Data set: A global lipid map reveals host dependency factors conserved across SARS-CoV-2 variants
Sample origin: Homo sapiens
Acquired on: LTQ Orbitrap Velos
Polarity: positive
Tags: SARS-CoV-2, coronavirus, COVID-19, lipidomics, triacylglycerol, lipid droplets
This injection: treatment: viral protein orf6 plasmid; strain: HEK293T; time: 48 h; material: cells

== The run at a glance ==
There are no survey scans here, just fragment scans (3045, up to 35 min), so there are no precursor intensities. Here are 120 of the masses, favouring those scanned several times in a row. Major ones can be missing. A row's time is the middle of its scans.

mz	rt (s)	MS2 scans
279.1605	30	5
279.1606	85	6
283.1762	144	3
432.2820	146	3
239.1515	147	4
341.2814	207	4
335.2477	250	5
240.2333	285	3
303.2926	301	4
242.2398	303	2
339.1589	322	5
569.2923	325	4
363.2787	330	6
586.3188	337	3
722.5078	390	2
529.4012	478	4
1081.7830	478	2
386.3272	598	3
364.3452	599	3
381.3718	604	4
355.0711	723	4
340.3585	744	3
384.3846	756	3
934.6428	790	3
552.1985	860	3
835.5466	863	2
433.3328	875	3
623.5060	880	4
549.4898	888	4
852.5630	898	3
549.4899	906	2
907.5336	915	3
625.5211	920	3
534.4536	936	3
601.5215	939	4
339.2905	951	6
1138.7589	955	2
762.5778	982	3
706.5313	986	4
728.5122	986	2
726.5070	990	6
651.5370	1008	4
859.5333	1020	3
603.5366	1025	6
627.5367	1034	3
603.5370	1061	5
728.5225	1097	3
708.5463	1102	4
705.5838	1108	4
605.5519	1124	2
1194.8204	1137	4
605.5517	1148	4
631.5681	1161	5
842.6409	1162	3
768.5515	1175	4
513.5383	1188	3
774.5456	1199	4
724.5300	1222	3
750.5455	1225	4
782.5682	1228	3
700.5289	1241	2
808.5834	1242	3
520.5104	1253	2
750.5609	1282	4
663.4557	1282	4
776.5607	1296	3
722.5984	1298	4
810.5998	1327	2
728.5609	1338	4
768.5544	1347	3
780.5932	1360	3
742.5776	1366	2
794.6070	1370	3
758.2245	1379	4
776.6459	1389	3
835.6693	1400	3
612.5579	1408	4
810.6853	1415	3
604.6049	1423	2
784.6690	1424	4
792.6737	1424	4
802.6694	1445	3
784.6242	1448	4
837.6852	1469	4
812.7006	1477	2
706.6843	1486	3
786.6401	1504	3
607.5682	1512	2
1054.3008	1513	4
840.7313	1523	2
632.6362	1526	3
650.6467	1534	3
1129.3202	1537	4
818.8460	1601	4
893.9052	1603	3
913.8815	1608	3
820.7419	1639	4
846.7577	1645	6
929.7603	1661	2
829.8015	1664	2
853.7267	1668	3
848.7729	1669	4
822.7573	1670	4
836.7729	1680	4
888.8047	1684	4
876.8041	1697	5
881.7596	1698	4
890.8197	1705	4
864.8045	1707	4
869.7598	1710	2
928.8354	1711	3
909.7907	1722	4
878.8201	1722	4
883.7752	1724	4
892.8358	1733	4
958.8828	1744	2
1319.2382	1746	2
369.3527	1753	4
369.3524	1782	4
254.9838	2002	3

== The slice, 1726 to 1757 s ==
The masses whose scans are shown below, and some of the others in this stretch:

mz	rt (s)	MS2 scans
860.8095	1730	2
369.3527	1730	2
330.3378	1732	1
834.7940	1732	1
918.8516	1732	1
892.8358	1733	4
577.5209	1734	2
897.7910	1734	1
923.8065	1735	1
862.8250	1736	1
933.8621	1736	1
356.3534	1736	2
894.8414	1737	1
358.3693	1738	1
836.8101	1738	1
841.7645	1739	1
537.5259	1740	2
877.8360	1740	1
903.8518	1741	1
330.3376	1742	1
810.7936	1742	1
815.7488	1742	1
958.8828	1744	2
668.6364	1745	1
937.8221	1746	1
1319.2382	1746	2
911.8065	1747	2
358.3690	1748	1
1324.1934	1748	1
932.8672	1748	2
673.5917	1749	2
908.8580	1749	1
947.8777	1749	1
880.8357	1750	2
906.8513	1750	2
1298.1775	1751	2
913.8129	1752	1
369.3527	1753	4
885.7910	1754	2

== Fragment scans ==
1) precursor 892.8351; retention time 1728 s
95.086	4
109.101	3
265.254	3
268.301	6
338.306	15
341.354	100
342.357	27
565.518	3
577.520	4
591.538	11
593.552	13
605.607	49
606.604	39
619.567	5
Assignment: Composition C56H110NO6+; not identified further.

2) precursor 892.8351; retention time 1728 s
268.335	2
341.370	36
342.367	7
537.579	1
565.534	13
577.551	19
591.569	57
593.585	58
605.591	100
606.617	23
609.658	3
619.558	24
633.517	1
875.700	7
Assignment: Ion formula probably C56H110NO6+.

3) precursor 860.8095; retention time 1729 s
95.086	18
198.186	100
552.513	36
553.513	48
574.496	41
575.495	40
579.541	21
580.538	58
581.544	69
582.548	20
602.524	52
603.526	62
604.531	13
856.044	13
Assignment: Ion formula probably C55H106NO5+.

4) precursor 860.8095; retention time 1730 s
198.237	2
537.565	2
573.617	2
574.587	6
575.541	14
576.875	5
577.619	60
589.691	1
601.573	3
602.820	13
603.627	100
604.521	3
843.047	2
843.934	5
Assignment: Ion formula probably C55H106NO5+.

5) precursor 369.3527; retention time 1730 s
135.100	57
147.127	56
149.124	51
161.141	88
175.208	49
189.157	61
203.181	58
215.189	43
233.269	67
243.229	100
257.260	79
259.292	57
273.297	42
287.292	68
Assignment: Composition C27H45+; not identified further. This scan alone may not settle the call. Some main peaks are unassigned, so the spectrum may be mixed.

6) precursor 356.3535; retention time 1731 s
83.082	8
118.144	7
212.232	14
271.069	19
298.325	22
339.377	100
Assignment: Composition C22H46NO2+; not identified further. Some main peaks are unassigned, so the spectrum may be mixed.

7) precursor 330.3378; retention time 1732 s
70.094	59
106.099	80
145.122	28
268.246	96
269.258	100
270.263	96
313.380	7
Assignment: Composition C20H44NO2+; not identified further. Some main peaks are unassigned, so the spectrum may be mixed.

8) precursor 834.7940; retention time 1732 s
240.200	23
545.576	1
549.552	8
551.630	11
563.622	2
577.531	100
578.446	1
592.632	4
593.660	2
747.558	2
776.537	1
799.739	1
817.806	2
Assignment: Ion formula probably C53H104NO5+. This scan alone may not settle the call. Some main peaks are unassigned, so the spectrum may be mixed.

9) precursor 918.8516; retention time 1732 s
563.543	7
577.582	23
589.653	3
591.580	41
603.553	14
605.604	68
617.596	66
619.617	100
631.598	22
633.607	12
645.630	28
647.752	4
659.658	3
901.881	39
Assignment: Ion formula probably C58H112NO6+.

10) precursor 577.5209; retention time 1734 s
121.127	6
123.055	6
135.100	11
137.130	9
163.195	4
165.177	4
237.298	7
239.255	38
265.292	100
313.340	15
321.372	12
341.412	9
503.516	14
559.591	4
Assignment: Composition C37H69O4+; not identified further. This scan alone may not settle the call. Some main peaks are unassigned, so the spectrum may be mixed.

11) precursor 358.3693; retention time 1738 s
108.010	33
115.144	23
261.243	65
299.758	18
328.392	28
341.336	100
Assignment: Ion formula probably C22H48NO2+. Some main peaks are unassigned, so the spectrum may be mixed.

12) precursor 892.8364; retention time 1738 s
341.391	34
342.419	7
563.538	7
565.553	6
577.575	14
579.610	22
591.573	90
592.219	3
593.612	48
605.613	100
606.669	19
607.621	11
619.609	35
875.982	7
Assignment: Ion formula probably C56H110NO6+.
Annotated peaks:
591.573 C39H75O3+
579.610 C39H79O2+

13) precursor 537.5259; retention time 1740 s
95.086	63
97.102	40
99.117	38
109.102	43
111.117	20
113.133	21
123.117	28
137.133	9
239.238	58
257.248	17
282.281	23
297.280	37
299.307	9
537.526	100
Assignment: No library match. Formula candidates: C35H69O3+ 0.88. The first would be C35H68O3 as [M+H]+. If C35H69O3+: assigned product ions: 297.280 C19H37O2+, 257.248 C16H33O2+, 239.238 C16H31O+, 137.133 C10H17+, 123.117 C9H15+, 113.133 C8H17+, 111.117 C8H15+, 109.102 C8H13+, 99.117 C7H15+, 97.102 C7H13+, 95.086 C7H11+.

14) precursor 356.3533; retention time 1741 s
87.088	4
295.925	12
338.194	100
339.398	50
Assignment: Composition C22H46NO2+; not identified further. Some main peaks are unassigned, so the spectrum may be mixed.

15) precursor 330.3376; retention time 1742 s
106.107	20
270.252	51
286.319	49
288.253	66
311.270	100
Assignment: Composition C20H44NO2+; not identified further. Some main peaks are unassigned, so the spectrum may be mixed.

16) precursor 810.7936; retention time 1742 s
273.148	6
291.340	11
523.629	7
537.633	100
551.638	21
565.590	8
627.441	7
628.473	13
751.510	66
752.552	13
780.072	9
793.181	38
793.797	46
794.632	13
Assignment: Ion formula probably C51H104NO5+. This scan alone may not settle the call. Some main peaks are unassigned, so the spectrum may be mixed.

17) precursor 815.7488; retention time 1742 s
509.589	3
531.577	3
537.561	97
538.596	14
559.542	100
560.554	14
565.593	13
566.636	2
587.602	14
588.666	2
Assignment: Ion formula probably C51H100NaO5+. Another ion of the same compound would help confirm this.

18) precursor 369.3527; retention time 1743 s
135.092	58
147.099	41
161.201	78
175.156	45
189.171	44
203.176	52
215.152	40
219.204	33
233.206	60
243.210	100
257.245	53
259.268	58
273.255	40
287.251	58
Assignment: Ion formula probably C27H45+. Some main peaks are unassigned, so the spectrum may be mixed.

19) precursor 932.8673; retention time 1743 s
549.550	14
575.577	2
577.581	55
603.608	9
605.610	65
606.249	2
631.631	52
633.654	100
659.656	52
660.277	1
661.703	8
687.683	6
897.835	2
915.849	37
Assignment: Composition C59H114NO6+; not identified further. This scan alone may not settle the call.

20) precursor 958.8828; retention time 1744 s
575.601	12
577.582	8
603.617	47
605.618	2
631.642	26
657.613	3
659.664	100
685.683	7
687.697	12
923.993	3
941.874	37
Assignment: Ion formula probably C61H116NO6+.

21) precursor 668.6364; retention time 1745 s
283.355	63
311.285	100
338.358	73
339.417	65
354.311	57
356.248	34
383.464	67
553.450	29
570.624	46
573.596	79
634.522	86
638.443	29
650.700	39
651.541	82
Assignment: Ion formula probably C45H82NO2+. This scan alone may not settle the call.

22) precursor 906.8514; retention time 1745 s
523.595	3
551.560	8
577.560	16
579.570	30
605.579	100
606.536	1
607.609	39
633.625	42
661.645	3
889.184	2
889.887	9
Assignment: Ion formula probably C57H112NO6+.

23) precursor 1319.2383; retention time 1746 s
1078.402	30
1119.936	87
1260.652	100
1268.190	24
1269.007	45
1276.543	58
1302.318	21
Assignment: Composition C90H160NO4+; not identified further. Another ion of the same compound would help confirm this. Some main peaks are unassigned, so the spectrum may be mixed.

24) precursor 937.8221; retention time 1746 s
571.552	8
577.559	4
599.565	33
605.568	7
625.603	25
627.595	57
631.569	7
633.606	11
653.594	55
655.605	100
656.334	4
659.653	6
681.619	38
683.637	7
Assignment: Ion C59H110NaO6+, likely [M+Na]+ of C59H110O6; structure open. Class: Glycerolipids. This scan alone may not settle the call.
Annotated peaks:
683.637 C46H83O3+
655.605 C44H79O3+
631.569 C41H75O4+
627.595 C39H79O5+

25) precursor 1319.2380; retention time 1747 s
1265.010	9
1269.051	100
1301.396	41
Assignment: Composition C90H160NO4+; not identified further. Another ion of the same compound would help confirm this.

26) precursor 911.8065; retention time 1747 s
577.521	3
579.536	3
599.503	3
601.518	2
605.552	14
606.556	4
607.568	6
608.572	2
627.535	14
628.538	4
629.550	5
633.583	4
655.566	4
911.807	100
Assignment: Ion C57H108NaO6+, likely [M+Na]+ of C57H108O6; structure open. Class: Glycerolipids.
Annotated peaks:
911.807 C57H108NaO6+ (precursor)
655.566 C41H76NaO4+
629.550 C39H74NaO4+
627.535 C39H72NaO4+
607.568 C39H75O4+
605.552 C39H73O4+
601.518 C37H70NaO4+
599.503 C37H68NaO4+
579.536 C37H71O4+
577.521 C37H69O4+

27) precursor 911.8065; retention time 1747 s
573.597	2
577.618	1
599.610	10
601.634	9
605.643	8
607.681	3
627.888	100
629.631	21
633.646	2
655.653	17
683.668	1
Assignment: Composition C57H108NaO6+; not identified further. This scan alone may not settle the call. Some main peaks are unassigned, so the spectrum may be mixed.

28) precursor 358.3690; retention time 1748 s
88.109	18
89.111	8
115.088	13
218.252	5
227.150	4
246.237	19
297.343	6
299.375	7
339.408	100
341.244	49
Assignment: Ion formula probably C22H48NO2+. Some main peaks are unassigned, so the spectrum may be mixed.

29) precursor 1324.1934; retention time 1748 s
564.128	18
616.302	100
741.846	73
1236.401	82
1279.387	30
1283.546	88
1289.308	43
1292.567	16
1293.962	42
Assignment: Ion formula probably C90H156NaO4+. Another ion of the same compound would help confirm this.

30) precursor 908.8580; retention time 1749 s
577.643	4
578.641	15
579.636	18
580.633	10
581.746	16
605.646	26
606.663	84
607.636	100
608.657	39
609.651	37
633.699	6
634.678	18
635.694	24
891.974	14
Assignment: Composition C57H112NO6+; not identified further. What was isolated is the M+2 isotope of that ion.

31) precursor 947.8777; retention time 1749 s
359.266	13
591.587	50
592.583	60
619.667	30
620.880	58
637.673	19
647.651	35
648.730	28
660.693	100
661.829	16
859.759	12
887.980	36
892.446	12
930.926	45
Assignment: Ion formula probably C59H115N2O6+. Another ion of the same compound would help confirm this.

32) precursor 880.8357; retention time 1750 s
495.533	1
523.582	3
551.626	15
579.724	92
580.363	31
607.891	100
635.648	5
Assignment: Ion formula probably C55H110NO6+. Some main peaks are unassigned, so the spectrum may be mixed.

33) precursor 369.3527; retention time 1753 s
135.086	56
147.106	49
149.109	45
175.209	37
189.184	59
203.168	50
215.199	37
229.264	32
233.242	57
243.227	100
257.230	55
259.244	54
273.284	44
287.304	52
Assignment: Composition C27H45+; not identified further. This scan alone may not settle the call. Some main peaks are unassigned, so the spectrum may be mixed.

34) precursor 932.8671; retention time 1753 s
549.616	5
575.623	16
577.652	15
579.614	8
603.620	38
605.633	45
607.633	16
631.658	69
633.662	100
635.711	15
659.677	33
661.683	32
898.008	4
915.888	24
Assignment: Elutes with scan 24, and the two masses fit one molecule, C59H110O6, as [M+Na]+ there and [M+NH4]+ here. That would make the ion C59H114NO6+.

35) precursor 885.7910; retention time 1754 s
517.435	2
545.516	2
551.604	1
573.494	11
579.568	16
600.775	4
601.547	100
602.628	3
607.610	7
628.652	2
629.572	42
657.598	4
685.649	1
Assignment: Composition C55H106NaO6+; not identified further. This scan alone may not settle the call.

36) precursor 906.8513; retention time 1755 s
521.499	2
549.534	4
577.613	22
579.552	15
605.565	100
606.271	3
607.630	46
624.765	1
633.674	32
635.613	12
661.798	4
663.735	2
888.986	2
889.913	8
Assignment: Appears at about the same time as scan 26, and the two masses fit one molecule, C57H108O6, as [M+Na]+ there and [M+NH4]+ here. That would make the ion C57H112NO6+.

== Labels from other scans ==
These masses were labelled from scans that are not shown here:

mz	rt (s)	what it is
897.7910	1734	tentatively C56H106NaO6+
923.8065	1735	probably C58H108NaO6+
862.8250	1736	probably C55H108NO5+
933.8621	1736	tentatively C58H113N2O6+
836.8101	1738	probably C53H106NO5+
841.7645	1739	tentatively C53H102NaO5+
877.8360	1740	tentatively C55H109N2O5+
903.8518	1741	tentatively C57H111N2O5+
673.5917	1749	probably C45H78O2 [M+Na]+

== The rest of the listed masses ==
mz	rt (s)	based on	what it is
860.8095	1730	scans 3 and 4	tentatively C55H106NO5+
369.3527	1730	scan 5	probably C27H45+ (the spectrum may be mixed)
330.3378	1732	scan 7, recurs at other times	probably C20H44NO2+ (the spectrum may be mixed) (perhaps background, or a peak's tail)
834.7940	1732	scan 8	tentatively C53H104NO5+ (the spectrum may be mixed)
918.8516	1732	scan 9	tentatively C58H112NO6+
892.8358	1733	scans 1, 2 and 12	probably C56H110NO6+
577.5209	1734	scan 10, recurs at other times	probably C37H69O4+ (the spectrum may be mixed) (perhaps background, or a peak's tail)
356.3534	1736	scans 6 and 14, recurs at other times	probably C22H46NO2+ (the spectrum may be mixed) (perhaps background, or a peak's tail)
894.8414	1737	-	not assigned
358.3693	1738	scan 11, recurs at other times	tentatively C22H48NO2+ (the spectrum may be mixed) (perhaps background, or a peak's tail)
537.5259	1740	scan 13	not assigned
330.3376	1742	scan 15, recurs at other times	probably C20H44NO2+ (the spectrum may be mixed) (perhaps background, or a peak's tail)
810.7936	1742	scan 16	tentatively C51H104NO5+ (the spectrum may be mixed)
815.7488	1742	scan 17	tentatively C51H100NaO5+
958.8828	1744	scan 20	tentatively C61H116NO6+
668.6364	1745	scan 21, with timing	probably [M+NH4]+ of the molecule that gives 673.5917 (C45H78O2)
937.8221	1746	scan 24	probably C59H110O6 [M+Na]+
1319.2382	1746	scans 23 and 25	probably C90H160NO4+ (the spectrum may be mixed)
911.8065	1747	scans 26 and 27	probably C57H108O6 [M+Na]+
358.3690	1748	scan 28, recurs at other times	tentatively C22H48NO2+ (the spectrum may be mixed) (perhaps background, or a peak's tail)
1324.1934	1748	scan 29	tentatively C90H156NaO4+
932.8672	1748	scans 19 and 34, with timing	probably [M+NH4]+ of the molecule that gives 937.8221 (C59H110O6)
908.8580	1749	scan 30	perhaps an isotope peak of C57H112NO6+
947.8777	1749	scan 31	tentatively C59H115N2O6+
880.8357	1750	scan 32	tentatively C55H110NO6+ (the spectrum may be mixed)
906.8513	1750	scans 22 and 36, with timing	probably [M+NH4]+ of the molecule that gives 911.8065 (C57H108O6)
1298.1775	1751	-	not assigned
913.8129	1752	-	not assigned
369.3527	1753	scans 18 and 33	tentatively C27H45+ (the spectrum may be mixed)
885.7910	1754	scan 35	probably C55H106NaO6+

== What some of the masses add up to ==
- At 1746 s, 2 masses probably come from one molecule, C59H110O6: 937.8221 [M+Na]+ and 932.8672 [M+NH4]+.
- At 1747 s, 2 masses probably come from one molecule, C57H108O6: 911.8065 [M+Na]+ and 906.8513 [M+NH4]+.
- At 1749 s, 2 masses probably come from one molecule, C45H78O2: 673.5917 [M+Na]+ and 668.6364 [M+NH4]+.